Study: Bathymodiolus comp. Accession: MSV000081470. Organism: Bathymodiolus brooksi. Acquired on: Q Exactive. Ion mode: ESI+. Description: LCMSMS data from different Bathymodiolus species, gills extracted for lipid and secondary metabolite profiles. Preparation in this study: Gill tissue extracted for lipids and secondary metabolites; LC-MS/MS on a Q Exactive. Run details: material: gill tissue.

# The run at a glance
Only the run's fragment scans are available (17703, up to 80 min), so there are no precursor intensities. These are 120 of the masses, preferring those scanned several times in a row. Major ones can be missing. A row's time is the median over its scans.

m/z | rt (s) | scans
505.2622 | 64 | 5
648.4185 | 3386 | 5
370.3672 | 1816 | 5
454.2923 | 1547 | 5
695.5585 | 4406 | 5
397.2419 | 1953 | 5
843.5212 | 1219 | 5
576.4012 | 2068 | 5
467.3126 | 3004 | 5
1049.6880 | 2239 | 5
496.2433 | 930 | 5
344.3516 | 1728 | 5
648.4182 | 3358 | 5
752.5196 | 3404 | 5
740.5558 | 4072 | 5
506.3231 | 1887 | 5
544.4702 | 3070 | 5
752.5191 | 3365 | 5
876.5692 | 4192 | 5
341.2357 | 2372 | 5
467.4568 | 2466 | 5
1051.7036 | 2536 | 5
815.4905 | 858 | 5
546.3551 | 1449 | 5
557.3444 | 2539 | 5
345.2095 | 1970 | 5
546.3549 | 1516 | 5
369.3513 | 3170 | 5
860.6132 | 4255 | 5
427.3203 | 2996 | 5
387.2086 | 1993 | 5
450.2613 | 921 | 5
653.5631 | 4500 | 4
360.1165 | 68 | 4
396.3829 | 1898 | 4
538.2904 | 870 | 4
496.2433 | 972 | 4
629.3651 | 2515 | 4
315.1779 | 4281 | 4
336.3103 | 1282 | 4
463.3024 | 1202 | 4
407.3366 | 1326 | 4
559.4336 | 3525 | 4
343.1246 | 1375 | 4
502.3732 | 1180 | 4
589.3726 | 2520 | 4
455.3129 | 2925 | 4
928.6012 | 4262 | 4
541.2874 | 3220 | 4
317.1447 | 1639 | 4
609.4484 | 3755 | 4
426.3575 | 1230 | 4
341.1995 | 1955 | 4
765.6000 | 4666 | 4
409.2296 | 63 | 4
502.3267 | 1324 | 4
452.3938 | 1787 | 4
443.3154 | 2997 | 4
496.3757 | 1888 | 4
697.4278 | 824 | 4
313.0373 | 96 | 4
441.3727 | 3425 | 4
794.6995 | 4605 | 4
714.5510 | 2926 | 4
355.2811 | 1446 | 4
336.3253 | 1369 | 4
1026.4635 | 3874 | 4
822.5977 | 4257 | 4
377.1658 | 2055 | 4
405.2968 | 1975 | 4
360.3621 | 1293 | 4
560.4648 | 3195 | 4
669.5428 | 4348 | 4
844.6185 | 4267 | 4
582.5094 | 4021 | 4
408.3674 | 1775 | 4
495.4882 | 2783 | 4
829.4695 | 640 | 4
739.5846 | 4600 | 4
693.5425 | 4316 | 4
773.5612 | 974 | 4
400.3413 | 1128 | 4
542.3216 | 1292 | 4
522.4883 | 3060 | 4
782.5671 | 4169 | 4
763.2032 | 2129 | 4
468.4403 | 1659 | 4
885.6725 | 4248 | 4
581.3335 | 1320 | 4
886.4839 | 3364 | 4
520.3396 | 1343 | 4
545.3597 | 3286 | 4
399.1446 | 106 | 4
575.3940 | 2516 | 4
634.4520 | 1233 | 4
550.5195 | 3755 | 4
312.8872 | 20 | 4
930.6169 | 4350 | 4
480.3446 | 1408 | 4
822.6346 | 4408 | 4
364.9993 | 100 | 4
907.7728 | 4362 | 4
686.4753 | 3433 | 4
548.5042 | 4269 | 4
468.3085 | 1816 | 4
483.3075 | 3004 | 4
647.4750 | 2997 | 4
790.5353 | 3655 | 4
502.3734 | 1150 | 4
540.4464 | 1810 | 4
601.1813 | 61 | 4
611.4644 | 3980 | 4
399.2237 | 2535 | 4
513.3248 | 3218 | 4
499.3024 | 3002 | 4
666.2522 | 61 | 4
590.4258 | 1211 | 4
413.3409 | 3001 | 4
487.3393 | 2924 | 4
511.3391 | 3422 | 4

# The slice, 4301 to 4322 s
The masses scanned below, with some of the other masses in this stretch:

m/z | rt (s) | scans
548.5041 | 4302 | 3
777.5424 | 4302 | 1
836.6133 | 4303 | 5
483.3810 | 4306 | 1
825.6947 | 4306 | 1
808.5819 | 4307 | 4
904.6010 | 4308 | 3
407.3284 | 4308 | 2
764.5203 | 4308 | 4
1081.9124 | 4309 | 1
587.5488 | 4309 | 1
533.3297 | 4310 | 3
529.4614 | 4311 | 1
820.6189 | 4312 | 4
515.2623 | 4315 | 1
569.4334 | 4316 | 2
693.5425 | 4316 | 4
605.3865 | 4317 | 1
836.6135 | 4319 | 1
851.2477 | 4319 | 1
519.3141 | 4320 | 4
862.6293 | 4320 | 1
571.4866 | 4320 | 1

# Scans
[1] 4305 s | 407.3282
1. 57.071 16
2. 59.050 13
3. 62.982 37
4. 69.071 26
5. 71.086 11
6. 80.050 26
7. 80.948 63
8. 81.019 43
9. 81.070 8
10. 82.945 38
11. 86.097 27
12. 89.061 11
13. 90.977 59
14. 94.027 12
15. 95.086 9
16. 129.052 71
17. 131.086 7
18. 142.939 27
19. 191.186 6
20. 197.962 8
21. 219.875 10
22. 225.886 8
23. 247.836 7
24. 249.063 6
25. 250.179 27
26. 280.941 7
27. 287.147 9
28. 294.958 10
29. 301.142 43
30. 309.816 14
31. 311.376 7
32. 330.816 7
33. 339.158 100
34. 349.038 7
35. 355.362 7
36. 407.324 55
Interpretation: Fragments with one fitting formula: 131.086 C10H11+, 95.086 C7H11+, 86.097 C5H12N+, 81.070 C6H9+, 80.050 C5H6N+, 71.086 C5H11+, 57.071 C4H9+. Formula: undetermined. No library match.

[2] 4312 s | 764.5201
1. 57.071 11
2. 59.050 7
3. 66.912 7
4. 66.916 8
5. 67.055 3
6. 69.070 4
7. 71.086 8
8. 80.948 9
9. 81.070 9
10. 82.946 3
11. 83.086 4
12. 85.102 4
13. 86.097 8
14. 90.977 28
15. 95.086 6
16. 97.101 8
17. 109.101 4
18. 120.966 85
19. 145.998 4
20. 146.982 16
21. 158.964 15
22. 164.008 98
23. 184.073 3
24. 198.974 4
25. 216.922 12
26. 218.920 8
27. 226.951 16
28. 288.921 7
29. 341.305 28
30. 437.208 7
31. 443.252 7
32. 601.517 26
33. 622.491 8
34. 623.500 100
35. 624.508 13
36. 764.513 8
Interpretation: Ion C41H76NNaO8P+, likely [M+Na]+ of C41H76NO8P; structure open. Class: Glycerophospholipids.
Assigned peaks:
  57.071 C4H9+
  59.050 C3H7O+
  71.086 C5H11+
  81.070 C6H9+
  86.097 C5H12N+
  95.086 C7H11+
  97.101 C7H13+
  146.982 C2H5NaO4P+
  164.008 C2H8NNaO4P+
  437.208 C21H35NaO6P+
  601.517 C37H70NaO4+
  623.500 C39H68NaO4+

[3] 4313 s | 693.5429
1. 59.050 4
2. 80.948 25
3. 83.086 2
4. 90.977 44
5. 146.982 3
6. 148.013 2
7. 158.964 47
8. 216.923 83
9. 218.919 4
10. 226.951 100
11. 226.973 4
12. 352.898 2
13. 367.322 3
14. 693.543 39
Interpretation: Likely inorganic or metal-containing ion.

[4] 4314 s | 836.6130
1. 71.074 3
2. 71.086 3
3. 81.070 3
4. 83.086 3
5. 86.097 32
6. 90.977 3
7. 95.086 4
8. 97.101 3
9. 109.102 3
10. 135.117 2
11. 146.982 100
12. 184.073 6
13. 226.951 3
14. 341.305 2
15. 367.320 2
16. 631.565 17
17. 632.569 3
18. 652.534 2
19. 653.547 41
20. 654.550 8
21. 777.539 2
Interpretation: Ion C46H88NNaO8P+, likely [M+Na]+ of C46H88NO8P; structure open. Class: Glycerophospholipids.
Assigned peaks:
  86.097 C5H12N+
  95.086 C7H11+
  146.982 C2H5NaO4P+
  631.565 C39H76NaO4+

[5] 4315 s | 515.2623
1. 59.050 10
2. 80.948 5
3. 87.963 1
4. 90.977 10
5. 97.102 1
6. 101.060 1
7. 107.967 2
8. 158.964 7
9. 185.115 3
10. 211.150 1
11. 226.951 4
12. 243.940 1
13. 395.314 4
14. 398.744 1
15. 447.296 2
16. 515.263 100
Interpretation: Fragments with one fitting formula: 101.060 C5H9O2+, 97.102 C7H13+. Formula: undetermined. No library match.

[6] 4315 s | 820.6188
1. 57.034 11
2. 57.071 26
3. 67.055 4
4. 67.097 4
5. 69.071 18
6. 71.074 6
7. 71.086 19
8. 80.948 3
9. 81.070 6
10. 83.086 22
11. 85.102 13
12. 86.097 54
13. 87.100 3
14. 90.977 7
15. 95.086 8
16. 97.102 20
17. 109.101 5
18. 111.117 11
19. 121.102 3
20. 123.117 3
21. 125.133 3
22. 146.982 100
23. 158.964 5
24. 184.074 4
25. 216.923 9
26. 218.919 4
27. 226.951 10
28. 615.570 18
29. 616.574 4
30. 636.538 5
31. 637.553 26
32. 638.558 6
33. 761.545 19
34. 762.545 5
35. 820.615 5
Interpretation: Tentatively the lipid PC O-38:3 (C46H88NO7P, [M+Na]+).
Assigned peaks:
  57.034 C3H5O+
  57.071 C4H9+
  67.055 C5H7+
  69.071 C5H9+
  71.086 C5H11+
  81.070 C6H9+
  83.086 C6H11+
  85.102 C6H13+
  86.097 C5H12N+
  95.086 C7H11+
  97.102 C7H13+
  109.101 C8H13+
  111.117 C8H15+
  146.982 C2H5NaO4P+
  615.570 C39H76NaO3+
  820.615 C46H88NNaO7P+ (precursor)

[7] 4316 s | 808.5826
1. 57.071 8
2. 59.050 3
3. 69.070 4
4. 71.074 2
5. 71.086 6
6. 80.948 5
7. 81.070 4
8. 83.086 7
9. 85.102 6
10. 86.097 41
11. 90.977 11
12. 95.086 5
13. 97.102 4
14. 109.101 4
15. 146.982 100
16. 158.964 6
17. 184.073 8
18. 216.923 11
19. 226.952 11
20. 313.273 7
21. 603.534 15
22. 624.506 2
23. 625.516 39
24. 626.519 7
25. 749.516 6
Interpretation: Ion C44H84NNaO8P+, likely [M+Na]+ of C44H84NO8P; structure open. Class: Glycerophospholipids.
Assigned peaks:
  57.071 C4H9+
  71.086 C5H11+
  81.070 C6H9+
  83.086 C6H11+
  85.102 C6H13+
  86.097 C5H12N+
  95.086 C7H11+
  97.102 C7H13+
  146.982 C2H5NaO4P+
  313.273 C19H37O3+

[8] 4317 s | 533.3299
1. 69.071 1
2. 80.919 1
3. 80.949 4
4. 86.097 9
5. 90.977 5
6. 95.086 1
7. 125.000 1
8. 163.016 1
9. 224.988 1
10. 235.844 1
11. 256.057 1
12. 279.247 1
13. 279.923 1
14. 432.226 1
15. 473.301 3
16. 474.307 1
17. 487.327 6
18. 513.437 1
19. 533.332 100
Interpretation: Neutral losses: CH2O2 to 487.327. Fragments with one fitting formula: 95.086 C7H11+, 86.097 C5H12N+. Formula: undetermined. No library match.

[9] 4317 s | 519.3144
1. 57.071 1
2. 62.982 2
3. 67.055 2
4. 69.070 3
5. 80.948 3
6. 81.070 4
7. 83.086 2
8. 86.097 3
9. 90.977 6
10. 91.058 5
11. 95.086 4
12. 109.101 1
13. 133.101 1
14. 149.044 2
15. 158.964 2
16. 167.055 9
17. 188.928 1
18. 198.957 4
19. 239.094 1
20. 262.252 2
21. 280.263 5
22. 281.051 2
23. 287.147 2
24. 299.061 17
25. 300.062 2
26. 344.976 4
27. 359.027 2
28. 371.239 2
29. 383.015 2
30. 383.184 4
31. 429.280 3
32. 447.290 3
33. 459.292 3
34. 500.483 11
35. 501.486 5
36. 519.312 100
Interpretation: Fragments with one fitting formula: 109.101 C8H13+, 95.086 C7H11+, 86.097 C5H12N+, 83.086 C6H11+, 81.070 C6H9+, 69.070 C5H9+, 67.055 C5H7+, 57.071 C4H9+. Formula: undetermined. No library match.

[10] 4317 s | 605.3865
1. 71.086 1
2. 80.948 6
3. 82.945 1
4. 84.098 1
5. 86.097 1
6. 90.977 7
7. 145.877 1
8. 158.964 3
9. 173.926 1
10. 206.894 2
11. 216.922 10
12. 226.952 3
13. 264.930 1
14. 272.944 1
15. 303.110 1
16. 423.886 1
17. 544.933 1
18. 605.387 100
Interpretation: Fragments with one fitting formula: 86.097 C5H12N+, 71.086 C5H11+. Formula: undetermined. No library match.

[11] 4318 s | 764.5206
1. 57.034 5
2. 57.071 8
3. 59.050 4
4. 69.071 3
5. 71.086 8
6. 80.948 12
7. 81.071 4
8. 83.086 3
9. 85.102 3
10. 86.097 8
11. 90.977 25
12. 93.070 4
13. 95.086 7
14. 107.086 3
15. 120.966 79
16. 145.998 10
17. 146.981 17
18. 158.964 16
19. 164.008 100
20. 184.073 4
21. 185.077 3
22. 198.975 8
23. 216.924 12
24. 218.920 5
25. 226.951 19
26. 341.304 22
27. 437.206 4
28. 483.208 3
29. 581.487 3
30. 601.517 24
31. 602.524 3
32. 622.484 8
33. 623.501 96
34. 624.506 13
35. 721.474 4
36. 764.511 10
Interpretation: Ion C41H76NNaO8P+, likely [M+Na]+ of C41H76NO8P; structure open. Class: Glycerophospholipids.
Assigned peaks:
  57.034 C3H5O+
  57.071 C4H9+
  59.050 C3H7O+
  71.086 C5H11+
  86.097 C5H12N+
  95.086 C7H11+
  145.998 C2H6NNaO3P+
  146.981 C2H5NaO4P+
  164.008 C2H8NNaO4P+
  437.206 C21H35NaO6P+
  601.517 C37H70NaO4+
  623.501 C39H68NaO4+

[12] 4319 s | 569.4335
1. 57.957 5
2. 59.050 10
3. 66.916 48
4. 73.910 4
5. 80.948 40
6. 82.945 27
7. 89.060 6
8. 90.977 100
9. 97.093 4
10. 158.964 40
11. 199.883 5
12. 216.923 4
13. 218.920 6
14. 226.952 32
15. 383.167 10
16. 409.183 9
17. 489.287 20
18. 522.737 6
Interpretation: Fragments with one fitting formula: 89.060 C4H9O2+, 59.050 C3H7O+. Formula: undetermined. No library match.

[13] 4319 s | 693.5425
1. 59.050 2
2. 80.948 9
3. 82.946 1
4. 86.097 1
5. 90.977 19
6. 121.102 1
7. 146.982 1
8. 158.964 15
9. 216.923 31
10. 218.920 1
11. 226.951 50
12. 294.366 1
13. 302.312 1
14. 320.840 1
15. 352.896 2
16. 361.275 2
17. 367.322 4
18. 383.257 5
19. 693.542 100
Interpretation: Likely inorganic or metal-containing ion.

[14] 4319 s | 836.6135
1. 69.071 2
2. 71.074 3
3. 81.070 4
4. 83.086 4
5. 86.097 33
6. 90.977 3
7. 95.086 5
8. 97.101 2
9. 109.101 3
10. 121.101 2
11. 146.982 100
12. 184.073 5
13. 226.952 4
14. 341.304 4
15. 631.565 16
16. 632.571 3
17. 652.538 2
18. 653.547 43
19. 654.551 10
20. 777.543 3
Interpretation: Ion C46H88NNaO8P+, likely [M+Na]+ of C46H88NO8P; structure open. Class: Glycerophospholipids.
Assigned peaks:
  86.097 C5H12N+
  95.086 C7H11+
  146.982 C2H5NaO4P+

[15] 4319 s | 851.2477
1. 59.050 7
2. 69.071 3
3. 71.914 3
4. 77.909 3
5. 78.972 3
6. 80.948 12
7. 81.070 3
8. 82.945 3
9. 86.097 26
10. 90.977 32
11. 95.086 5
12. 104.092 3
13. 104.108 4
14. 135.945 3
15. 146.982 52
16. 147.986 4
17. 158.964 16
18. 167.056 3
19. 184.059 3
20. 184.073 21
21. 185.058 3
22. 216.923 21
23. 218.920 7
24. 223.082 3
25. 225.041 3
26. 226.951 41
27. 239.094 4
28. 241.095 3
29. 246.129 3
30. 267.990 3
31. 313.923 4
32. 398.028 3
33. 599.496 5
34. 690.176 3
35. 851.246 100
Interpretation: Fragments with one fitting formula: 104.108 C5H14NO+, 95.086 C7H11+, 86.097 C5H12N+, 81.070 C6H9+, 69.071 C5H9+, 59.050 C3H7O+. Formula: undetermined. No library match.

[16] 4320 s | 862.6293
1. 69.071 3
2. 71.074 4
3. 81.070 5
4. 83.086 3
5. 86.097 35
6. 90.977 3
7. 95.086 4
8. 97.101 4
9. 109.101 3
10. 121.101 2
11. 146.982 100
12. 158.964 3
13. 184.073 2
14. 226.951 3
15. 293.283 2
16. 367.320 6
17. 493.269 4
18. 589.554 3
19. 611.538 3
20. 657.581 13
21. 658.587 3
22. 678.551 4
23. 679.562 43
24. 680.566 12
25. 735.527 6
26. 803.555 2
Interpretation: Tentative composition C48H90NNaO8P+.
Assigned peaks:
  81.070 C6H9+
  86.097 C5H12N+
  97.101 C7H13+
  146.982 C2H5NaO4P+
  657.581 C41H78NaO4+

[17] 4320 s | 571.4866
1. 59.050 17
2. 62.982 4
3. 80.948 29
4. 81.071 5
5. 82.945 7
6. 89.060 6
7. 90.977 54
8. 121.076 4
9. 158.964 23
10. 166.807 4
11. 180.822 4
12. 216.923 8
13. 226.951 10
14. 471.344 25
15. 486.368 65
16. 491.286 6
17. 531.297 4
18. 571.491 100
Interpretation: Fragments with one fitting formula: 121.076 C7H9N2+, 89.060 C4H9O2+, 81.071 C6H9+. Formula: undetermined. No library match.

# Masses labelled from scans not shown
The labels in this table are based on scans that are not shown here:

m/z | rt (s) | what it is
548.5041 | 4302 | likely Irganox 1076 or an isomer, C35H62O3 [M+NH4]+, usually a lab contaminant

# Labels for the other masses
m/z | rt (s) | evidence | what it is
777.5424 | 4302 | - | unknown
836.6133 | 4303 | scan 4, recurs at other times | probably C46H88NO8P [M+Na]+ (perhaps background, or a peak's tail)
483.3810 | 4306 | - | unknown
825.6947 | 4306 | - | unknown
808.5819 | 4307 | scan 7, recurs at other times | probably C44H84NO8P [M+Na]+ (perhaps background, or a peak's tail)
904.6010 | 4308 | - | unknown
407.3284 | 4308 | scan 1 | unknown
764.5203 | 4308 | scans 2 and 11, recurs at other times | probably C41H76NO8P [M+Na]+ (perhaps background, or a peak's tail)
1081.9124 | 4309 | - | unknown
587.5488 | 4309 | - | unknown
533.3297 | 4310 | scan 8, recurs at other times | unknown (perhaps background, or a peak's tail)
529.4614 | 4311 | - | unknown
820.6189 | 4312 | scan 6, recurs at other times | tentatively PC O-38:3, C46H88NO7P [M+Na]+ (perhaps background, or a peak's tail)
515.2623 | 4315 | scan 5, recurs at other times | unknown (perhaps background, or a peak's tail)
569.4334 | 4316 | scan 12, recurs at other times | unknown (perhaps background, or a peak's tail)
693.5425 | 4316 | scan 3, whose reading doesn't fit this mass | unknown
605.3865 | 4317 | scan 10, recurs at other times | unknown (perhaps background, or a peak's tail)
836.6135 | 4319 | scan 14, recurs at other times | probably C46H88NO8P [M+Na]+ (perhaps background, or a peak's tail)
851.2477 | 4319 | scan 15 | unknown
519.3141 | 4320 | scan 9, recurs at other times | unknown (perhaps background, or a peak's tail)
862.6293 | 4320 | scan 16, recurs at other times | tentatively C48H90NNaO8P+ (perhaps background, or a peak's tail)
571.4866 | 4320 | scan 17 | unknown